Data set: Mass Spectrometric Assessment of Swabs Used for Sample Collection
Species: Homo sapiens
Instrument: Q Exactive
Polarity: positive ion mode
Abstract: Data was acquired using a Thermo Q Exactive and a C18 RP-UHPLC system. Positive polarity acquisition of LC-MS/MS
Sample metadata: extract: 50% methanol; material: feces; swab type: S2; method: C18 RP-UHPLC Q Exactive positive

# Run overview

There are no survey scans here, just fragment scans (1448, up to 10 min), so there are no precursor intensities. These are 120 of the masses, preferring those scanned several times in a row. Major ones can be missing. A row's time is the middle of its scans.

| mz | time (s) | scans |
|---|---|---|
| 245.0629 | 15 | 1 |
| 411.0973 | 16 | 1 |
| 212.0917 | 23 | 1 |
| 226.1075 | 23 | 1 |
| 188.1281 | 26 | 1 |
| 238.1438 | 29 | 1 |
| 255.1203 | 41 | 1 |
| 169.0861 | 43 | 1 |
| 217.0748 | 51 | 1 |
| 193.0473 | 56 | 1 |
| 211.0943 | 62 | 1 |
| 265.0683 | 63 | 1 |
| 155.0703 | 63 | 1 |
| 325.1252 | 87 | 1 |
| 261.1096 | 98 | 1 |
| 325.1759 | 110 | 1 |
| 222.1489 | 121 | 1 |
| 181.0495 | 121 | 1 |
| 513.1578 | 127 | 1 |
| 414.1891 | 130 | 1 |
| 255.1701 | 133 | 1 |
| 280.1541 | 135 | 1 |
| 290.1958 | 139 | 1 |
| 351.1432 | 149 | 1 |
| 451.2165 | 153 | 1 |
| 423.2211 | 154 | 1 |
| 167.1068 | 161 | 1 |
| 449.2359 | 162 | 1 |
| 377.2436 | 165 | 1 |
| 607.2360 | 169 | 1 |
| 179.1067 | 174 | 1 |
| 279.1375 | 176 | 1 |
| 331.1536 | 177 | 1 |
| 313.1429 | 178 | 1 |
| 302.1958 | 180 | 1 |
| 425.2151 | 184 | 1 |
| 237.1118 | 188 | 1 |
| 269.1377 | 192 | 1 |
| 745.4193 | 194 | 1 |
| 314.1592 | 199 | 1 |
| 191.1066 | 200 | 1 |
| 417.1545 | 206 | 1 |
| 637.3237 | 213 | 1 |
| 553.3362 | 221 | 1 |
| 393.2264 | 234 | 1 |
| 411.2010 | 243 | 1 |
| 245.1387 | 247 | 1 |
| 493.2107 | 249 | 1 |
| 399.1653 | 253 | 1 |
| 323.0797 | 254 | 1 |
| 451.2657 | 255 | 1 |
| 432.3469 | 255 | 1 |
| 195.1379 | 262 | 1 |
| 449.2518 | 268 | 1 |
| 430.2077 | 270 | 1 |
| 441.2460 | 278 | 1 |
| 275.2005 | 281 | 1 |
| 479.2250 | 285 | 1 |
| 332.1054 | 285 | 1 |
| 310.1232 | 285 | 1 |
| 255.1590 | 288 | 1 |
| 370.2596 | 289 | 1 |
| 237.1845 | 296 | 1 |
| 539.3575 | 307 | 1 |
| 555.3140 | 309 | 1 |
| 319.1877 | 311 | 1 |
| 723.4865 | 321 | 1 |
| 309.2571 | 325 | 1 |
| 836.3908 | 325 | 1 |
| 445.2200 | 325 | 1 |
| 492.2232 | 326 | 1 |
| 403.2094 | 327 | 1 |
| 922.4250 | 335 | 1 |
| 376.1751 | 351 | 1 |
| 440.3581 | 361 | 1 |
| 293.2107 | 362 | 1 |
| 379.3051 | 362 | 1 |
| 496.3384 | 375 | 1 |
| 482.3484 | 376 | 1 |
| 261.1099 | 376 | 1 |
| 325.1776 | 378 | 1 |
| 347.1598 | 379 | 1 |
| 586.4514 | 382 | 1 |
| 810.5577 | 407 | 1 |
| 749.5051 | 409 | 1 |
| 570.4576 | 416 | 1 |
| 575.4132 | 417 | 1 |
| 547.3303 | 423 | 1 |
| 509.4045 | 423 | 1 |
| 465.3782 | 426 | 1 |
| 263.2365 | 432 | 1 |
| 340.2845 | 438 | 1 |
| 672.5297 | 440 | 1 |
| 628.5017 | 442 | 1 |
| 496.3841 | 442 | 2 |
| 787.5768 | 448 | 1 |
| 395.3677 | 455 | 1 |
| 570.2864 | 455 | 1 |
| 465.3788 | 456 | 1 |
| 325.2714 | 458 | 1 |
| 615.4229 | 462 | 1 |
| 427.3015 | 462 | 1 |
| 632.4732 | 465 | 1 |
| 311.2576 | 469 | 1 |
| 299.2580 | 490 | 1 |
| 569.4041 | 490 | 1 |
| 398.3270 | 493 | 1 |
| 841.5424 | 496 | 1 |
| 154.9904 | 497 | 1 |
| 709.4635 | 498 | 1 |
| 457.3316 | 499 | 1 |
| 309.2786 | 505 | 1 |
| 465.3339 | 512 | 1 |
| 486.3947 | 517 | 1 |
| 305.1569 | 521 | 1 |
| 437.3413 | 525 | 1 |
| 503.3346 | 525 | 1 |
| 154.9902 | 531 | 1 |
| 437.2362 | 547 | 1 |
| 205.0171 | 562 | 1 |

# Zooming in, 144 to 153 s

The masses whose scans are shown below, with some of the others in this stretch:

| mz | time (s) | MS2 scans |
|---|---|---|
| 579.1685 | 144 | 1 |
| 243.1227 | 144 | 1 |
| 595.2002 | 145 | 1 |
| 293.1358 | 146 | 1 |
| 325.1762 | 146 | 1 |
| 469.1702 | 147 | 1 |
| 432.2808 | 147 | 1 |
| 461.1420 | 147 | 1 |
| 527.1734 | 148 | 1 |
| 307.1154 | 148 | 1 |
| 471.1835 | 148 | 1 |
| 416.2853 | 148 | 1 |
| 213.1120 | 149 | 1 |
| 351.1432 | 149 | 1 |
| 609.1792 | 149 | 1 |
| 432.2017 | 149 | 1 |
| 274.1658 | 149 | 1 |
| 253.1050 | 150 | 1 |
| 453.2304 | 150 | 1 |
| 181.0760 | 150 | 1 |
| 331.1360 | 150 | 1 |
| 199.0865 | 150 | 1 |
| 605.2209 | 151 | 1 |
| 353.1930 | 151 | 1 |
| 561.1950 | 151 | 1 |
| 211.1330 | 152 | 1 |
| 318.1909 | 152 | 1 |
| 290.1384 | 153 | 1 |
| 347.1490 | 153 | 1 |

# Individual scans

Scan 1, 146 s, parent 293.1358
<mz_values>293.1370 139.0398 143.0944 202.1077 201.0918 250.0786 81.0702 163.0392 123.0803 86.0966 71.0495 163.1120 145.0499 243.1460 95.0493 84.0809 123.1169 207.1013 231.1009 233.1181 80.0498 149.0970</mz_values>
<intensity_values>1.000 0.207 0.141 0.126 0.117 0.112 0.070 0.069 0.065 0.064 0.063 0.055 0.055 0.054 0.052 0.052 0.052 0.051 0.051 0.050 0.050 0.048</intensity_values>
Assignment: Fragments with one fitting formula: 163.1120 C11H15O+, 145.0499 C6H9O4+, 123.1169 C9H15+, 123.0803 C8H11O+, 95.0493 C6H7O+, 86.0966 C5H12N+, 84.0809 C5H10N+, 81.0702 C6H9+, 80.0498 C5H6N+, 71.0495 C4H7O+. Often a marker: 86.0966 (leucine or isoleucine immonium), 84.0809 (lysine or pipecolate immonium); isomers are possible.

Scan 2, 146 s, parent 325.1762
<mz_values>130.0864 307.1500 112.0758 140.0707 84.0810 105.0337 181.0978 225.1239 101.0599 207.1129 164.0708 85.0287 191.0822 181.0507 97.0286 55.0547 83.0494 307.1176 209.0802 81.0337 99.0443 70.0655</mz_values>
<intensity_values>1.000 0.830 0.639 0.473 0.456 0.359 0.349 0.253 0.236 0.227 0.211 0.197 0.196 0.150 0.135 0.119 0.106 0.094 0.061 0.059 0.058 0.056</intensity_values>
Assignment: Tentative composition C16H25N2O5+.
Annotated peaks: 225.1239 = C11H17N2O3+ (C5H8O2 lost) | 209.0802 = C11H13O4+ (C5H12N2O lost) | 207.1129 = C11H15N2O2+ (C5H10O3 lost) | 191.0822 = C10H11N2O2+ (C6H14O3 lost) | 181.0978 = C9H13N2O2+ (C7H12O3 lost) | 181.0507 = C9H9O4+ (C7H16N2O lost) | 164.0708 = C9H10NO2+ (C7H15NO3 lost) | 140.0707 = C7H10NO2+ (C9H15NO3 lost) | 130.0864 = C6H12NO2+ (C10H13NO3 lost) | 112.0758 = C6H10NO+ | 105.0337 = C7H5O+ | 101.0599 = C5H9O2+ | 99.0443 = C5H7O2+ | 97.0286 = C5H5O2+ | 85.0287 = C4H5O2+ | 84.0810 = C5H10N+ | 83.0494 = C5H7O+ | 81.0337 = C5H5O+ | 70.0655 = C4H8N+ | 55.0547 = C4H7+

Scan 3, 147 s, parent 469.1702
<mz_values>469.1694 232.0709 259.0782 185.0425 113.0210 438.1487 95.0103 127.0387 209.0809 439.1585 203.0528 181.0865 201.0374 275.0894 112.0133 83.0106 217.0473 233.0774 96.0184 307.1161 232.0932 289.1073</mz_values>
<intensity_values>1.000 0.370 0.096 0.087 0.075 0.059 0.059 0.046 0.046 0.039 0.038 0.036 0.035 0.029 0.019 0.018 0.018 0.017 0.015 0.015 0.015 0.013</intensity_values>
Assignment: Tentatively COc1cc(C=CCO)cc(OC)c1OC(CO)COC1OC(CO)C(O)C(O)C1O or a related isomer (C20H30O11, [M+Na]+).
Annotated peaks: 469.1694 = C20H30NaO11+ (precursor) | 439.1585 = C19H28NaO10+ (CH2O lost) | 438.1487 = C19H27NaO10+• | 307.1161 = C14H20NaO6+ (C6H10O5 lost) | 275.0894 = C13H16NaO5+ (C7H14O6 lost) | 259.0782 = C9H16NaO7+ | 232.0709 = C11H13NaO4+• | 217.0473 = C10H10NaO4+ | 209.0809 = C11H13O4+ | 203.0528 = C6H12NaO6+ | 201.0374 = C6H10NaO6+ | 185.0425 = C6H10NaO5+ | 181.0865 = C10H13O3+ | 127.0387 = C6H7O3+ | 113.0210 = C3H6NaO3+ | 95.0103 = C3H4NaO2+ | 83.0106 = C2H4NaO2+

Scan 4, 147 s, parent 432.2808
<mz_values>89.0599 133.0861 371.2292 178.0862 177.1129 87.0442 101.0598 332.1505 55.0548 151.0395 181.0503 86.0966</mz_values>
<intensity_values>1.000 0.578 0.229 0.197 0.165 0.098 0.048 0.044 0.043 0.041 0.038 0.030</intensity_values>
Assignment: [M+NH4]+ of C18H38O10, probably Nonaethylene glycol, OCCOCCOCCOCCOCCOCCOCCOCCOCCO. Likely class: Organooxygen compounds.
Chance of each structure for C18H38O10 [M+NH4]+: Nonaethylene glycol, OCCOCCOCCOCCOCCOCCOCCOCCOCCO (0.83) | other (0.17)
Annotated peaks: 371.2292 = C16H35O9+ from *OCCOCCOCCOCCOCCOCCOCCOCCO | 178.0862 = C10H12NO2+ | 177.1129 = C8H17O4+ from *CCOCCOCCOCCO | 151.0395 = C8H7O3+ | 133.0861 = C6H13O3+ from *CCOCCOCCO | 101.0598 = C5H9O2+ | 89.0599 = C4H9O2+ from *CCOCCO | 87.0442 = C4H7O2+ | 55.0548 = C4H7+

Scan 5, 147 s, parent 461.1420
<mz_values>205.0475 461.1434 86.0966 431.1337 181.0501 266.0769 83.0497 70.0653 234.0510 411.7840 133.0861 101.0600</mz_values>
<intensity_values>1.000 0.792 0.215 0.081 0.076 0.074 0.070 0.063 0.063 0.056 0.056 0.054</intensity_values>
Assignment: Fragments with one fitting formula: 133.0861 C6H13O3+, 101.0600 C5H9O2+, 86.0966 C5H12N+, 83.0497 C5H7O+, 70.0653 C4H8N+. Often a marker: 86.0966 (leucine or isoleucine immonium); isomers are possible.

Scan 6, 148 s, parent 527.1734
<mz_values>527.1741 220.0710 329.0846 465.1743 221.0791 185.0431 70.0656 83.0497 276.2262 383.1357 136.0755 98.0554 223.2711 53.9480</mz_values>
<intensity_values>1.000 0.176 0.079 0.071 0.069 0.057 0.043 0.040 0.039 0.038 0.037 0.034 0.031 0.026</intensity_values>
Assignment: Fragments with one fitting formula: 83.0497 C5H7O+, 70.0656 C4H8N+. Often a marker: 70.0656 (proline immonium); isomers are possible.

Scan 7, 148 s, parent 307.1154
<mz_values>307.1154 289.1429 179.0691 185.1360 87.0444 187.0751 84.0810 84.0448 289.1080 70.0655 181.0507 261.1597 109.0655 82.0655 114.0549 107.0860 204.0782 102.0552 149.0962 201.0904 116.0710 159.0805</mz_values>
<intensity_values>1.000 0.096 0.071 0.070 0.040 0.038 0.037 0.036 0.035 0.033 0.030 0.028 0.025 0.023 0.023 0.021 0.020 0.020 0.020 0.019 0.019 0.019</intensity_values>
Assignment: Fragments with one fitting formula: 149.0962 C10H13O+, 116.0710 C5H10NO2+, 114.0549 C5H8NO2+, 109.0655 C7H9O+, 107.0860 C8H11+, 102.0552 C4H8NO2+, 87.0444 C4H7O2+, 84.0810 C5H10N+, 84.0448 C4H6NO+, 82.0655 C5H8N+, 70.0655 C4H8N+. Often a marker: 84.0810 (lysine or pipecolate immonium), 84.0448 (glutamate or glutamine fragment), 70.0655 (proline immonium); isomers are possible.

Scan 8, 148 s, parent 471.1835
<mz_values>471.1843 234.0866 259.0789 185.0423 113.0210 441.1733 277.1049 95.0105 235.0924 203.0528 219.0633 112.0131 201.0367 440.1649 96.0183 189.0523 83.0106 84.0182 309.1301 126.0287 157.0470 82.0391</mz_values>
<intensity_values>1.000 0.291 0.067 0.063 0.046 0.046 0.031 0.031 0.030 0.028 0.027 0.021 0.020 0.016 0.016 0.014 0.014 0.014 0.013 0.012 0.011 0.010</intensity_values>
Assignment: Ion C20H32NaO11+, likely [M+Na]+ of C20H32O11; structure open. Likely class: Benzene and substituted derivatives.
Chance of each structure for C20H32O11 [M+Na]+: COc1cc(CCCO)cc(OC)c1OC(CO)COC1OC(CO)C(O)C(O)C1O (in silico) (0.19) | COc1cc(OC(CO)COC2OC(CO)C(O)C(O)C2O)c(OC)cc1CCCO (0.13) | other (0.68)
Annotated peaks: 471.1843 = C20H32NaO11+ (precursor) | 441.1733 = C19H30NaO10+ (CH2O lost) | 309.1301 = C14H22NaO6+ (C6H10O5 lost) | 277.1049 = C13H18NaO5+ (C7H14O6 lost) | 259.0789 = C9H16NaO7+ | 234.0866 = C11H15NaO4+• | 219.0633 = C10H12NaO4+ | 203.0528 = C6H12NaO6+ | 201.0367 = C6H10NaO6+ | 189.0523 = C9H10NaO3+ | 185.0423 = C6H10NaO5+ | 113.0210 = C3H6NaO3+ | 95.0105 = C3H4NaO2+ | 83.0106 = C2H4NaO2+

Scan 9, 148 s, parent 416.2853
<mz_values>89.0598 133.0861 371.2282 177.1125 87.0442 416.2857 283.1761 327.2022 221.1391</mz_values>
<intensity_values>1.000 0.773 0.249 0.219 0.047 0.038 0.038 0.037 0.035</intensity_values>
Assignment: Ion C18H42NO9+, likely [M+NH4]+ of C18H38O9; structure open. Likely class: Organooxygen compounds.
Chance of each structure for C18H38O9 [M+NH4]+: 3,6,9,12,15,18,21,24-octaoxahexacosan-1-ol, CCOCCOCCOCCOCCOCCOCCOCCOCCO (0.41) | other (0.59)
Annotated peaks: 416.2857 = C18H42NO9+ (precursor) | 371.2282 = C16H35O9+ (C2H7N lost) | 177.1125 = C8H17O4+ | 133.0861 = C6H13O3+ | 89.0598 = C4H9O2+ | 87.0442 = C4H7O2+

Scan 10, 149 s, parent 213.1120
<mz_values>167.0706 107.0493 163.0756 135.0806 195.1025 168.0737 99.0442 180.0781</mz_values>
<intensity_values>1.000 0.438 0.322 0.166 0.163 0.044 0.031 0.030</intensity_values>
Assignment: Composition C11H17O4+; not identified further. Likely class: Phenols.
Annotated peaks: 195.1025 = C11H15O3+ (H2O lost) | 167.0706 = C9H11O3+ (C2H6O lost) | 163.0756 = C10H11O2+ | 135.0806 = C9H11O+ (C2H6O3 lost) | 107.0493 = C7H7O+ (C4H10O3 lost)

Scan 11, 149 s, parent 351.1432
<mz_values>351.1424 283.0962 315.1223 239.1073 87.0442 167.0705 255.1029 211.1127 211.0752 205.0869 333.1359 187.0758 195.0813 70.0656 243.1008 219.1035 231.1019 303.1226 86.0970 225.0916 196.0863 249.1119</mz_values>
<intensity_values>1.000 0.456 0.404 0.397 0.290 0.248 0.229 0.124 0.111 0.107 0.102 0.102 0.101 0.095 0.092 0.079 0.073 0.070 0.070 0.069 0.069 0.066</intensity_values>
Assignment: Likely calcium adduct ion: CaC12H27N2O7+.

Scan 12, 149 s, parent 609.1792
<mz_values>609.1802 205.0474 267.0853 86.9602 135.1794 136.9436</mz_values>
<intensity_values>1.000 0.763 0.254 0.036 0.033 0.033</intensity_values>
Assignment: Tentative composition C26H34NaO15+.
Chance of each structure for C26H34O15 [M+Na]+: COc1cc(C(=O)OCC2OC(OC(CO)C(O)c3cc(OC)c(O)c(OC)c3)C(O)C(O)C2O)cc(OC)c1O (0.26) | other (0.74)
Annotated peaks: 609.1802 = C26H34NaO15+ (precursor) | 267.0853 = C11H16NaO6+ | 205.0474 = C9H10NaO4+

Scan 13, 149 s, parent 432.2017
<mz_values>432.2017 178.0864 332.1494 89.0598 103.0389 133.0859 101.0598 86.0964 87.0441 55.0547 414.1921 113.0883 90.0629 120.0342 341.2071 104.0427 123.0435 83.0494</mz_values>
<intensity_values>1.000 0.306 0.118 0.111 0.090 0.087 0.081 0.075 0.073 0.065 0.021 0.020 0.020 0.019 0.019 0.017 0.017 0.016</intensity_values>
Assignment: Level 4: C23H30NO7+.
Annotated peaks: 432.2017 = C23H30NO7+ (precursor) | 414.1921 = C23H28NO6+ (H2O lost) | 332.1494 = C18H22NO5+ (C5H8O2 lost) | 178.0864 = C10H12NO2+ | 133.0859 = C6H13O3+ | 123.0435 = C7H7O2+ | 103.0389 = C4H7O3+ | 101.0598 = C5H9O2+ | 89.0598 = C4H9O2+ | 87.0441 = C4H7O2+ | 86.0964 = C5H12N+ | 83.0494 = C5H7O+ | 55.0547 = C4H7+

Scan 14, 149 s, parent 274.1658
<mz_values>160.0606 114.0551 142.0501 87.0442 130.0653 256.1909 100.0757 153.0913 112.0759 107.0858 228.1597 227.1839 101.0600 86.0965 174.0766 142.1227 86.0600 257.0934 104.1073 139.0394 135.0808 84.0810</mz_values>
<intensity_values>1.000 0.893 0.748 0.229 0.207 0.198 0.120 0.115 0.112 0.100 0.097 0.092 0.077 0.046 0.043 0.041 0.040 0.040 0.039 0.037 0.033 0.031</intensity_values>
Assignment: Ion C13H24NO5+, likely [M+H]+ of C13H23NO5; structure open. Likely class: Carboxylic acids and derivatives.
Chance of each structure for C13H23NO5 [M+H]+: CCCCCC(=O)CC(NCCCC(=O)O)C(=O)O (in silico) (0.21) | other (0.79)
Annotated peaks: 228.1597 = C12H22NO3+ (CH2O2 lost) | 174.0766 = C7H12NO4+ (C6H12O lost) | 160.0606 = C6H10NO4+ (C7H14O lost) | 153.0913 = C9H13O2+ (C4H11NO3 lost) | 142.1227 = C8H16NO+ (C5H8O4 lost) | 142.0501 = C6H8NO3+ (C7H16O2 lost) | 130.0653 = C9H8N+ | 114.0551 = C5H8NO2+ (C8H16O3 lost) | 112.0759 = C6H10NO+ (C7H14O4 lost) | 107.0858 = C8H11+ (C5H13NO5 lost) | 101.0600 = C5H9O2+ (C8H15NO3 lost) | 100.0757 = C5H10NO+ (C8H14O4 lost) | 87.0442 = C4H7O2+ (C9H17NO3 lost) | 86.0965 = C5H12N+ (C8H12O5 lost) | 86.0600 = C4H8NO+ (C9H16O4 lost)

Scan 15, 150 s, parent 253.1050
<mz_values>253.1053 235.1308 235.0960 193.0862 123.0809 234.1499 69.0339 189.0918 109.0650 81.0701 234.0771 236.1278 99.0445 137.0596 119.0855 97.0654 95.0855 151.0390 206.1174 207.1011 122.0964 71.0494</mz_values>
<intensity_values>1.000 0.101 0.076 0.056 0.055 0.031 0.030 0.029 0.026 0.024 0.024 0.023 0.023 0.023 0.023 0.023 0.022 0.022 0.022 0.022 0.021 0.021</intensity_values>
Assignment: Precursor loses H2O to 235.0960, CH2O2 to 207.1011. Fragments with one fitting formula: 123.0809 C8H11O+, 122.0964 C8H12N+, 109.0650 C7H9O+, 99.0445 C5H7O2+, 97.0654 C6H9O+, 95.0855 C7H11+, 81.0701 C6H9+, 71.0494 C4H7O+, 69.0339 C4H5O+.

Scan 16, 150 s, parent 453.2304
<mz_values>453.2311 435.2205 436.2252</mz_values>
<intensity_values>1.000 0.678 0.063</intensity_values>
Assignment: Tentative composition C19H34N4NaO7+. Another ion of the same compound would help confirm this.
Annotated peaks: 453.2311 = C19H34N4NaO7+ (precursor) | 435.2205 = C19H32N4NaO6+ (H2O lost)

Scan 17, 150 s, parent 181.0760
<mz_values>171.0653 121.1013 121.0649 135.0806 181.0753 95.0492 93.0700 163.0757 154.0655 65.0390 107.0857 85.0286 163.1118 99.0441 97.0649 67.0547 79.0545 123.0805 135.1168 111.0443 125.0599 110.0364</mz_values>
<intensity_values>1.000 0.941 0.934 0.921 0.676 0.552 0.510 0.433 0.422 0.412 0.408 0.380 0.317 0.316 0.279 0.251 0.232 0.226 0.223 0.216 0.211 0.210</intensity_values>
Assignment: Composition C12H9N2+; not identified further. A better scan would help confirm this.

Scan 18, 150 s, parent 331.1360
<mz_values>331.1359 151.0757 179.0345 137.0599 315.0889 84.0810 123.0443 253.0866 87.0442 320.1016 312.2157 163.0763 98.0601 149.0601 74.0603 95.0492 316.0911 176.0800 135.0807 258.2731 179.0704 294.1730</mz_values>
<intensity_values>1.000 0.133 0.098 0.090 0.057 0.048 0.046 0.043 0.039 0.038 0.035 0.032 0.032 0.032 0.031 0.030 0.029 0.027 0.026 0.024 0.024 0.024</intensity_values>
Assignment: Fragments with one fitting formula: 135.0807 C9H11O+, 123.0443 C7H7O2+, 98.0601 C5H8NO+, 95.0492 C6H7O+, 87.0442 C4H7O2+, 84.0810 C5H10N+, 74.0603 C3H8NO+. Often a marker: 84.0810 (lysine or pipecolate immonium); isomers are possible.

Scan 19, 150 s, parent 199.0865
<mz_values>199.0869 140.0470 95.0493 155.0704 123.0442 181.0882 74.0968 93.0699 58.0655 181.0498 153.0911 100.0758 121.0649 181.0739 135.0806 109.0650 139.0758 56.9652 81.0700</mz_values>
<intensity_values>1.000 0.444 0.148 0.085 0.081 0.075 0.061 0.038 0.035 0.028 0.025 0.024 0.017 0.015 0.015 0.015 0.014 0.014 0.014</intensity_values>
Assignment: Composition C12H11N2O+; not identified further. A better scan would help confirm this.

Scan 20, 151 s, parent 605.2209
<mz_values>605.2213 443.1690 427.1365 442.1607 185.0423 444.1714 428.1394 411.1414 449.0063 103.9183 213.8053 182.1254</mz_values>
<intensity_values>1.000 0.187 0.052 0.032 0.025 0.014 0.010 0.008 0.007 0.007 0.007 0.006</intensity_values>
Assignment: Ion C28H38NaO13+, likely [M+Na]+ of C28H38O13; structure open.
Chance of each structure for C28H38O13 [M+Na]+: COc1cc(C2c3cc(OC)c(OC4OC(CO)C(O)C(O)C4O)c(OC)c3CC(CO)C2CO)cc(OC)c1O (0.13) | COc1cc(C2CC(CO)C(Cc3cc(OC)c(OC4OC(CO)C(O)C(O)C4O)c(OC)c3)O2)cc(OC)c1O (0.03) | other (0.84)
Annotated peaks: 605.2213 = C28H38NaO13+ (precursor) | 443.1690 = C22H28NaO8+ (C6H10O5 lost) | 442.1607 = C22H27NaO8+• | 427.1365 = C21H24NaO8+ (C7H14O5 lost) | 411.1414 = C21H24NaO7+ (C7H14O6 lost) | 185.0423 = C6H10NaO5+

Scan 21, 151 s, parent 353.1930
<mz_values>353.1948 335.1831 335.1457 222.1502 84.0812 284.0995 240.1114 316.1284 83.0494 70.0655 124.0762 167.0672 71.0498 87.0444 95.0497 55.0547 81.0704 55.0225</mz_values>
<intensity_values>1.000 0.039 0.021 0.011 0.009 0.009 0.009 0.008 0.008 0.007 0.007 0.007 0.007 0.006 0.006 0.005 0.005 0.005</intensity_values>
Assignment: Precursor loses H2O to 335.1831. Fragments with one fitting formula: 124.0762 C7H10NO+, 95.0497 C6H7O+, 87.0444 C4H7O2+, 84.0812 C5H10N+, 83.0494 C5H7O+, 81.0704 C6H9+, 71.0498 C4H7O+, 70.0655 C4H8N+, 55.0547 C4H7+. Often a marker: 84.0812 (lysine or pipecolate immonium), 70.0655 (proline immonium); isomers are possible.

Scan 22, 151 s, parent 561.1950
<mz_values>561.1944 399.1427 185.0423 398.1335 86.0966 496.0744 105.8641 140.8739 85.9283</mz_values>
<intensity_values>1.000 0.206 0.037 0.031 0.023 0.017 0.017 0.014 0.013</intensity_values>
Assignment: Precursor loses C6H10O5 to 399.1427. Fragments with one fitting formula: 86.0966 C5H12N+.

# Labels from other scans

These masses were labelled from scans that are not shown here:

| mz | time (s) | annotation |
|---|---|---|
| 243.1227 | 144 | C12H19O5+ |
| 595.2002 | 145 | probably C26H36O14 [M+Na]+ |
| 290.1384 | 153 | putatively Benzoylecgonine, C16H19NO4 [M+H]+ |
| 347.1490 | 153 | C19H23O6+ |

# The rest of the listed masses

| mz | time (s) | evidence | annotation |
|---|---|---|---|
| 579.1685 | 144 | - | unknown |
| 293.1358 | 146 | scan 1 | unknown |
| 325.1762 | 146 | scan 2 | tentatively C16H25N2O5+ |
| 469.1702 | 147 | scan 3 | tentatively COc1cc(C=CCO)cc(OC)c1OC(CO)COC1OC(CO)C(O)C(O)C1O or an isomer, C20H30O11 [M+Na]+ |
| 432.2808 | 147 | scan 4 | likely Nonaethylene glycol, C18H38O10 [M+NH4]+, usually a lab contaminant |
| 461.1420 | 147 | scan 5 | unknown |
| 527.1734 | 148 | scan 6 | unknown |
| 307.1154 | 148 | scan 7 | unknown |
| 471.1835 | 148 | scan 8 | probably C20H32O11 [M+Na]+ |
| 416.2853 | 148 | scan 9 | probably C18H38O9 [M+NH4]+, in a PEG-type series, so probably a contaminant |
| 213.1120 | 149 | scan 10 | C11H17O4+ |
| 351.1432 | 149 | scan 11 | probably a calcium adduct ion |
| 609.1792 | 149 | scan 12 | tentatively C26H34NaO15+ |
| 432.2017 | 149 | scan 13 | C23H30NO7+ |
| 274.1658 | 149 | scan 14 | probably C13H23NO5 [M+H]+ |
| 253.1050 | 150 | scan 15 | unknown |
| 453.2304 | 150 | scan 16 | tentatively C19H34N4NaO7+ |
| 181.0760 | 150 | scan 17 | probably C12H9N2+ |
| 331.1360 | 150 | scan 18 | unknown |
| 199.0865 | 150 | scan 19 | probably C12H11N2O+ |
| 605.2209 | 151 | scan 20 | probably C28H38O13 [M+Na]+ |
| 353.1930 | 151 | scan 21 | unknown |
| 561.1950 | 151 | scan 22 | unknown |
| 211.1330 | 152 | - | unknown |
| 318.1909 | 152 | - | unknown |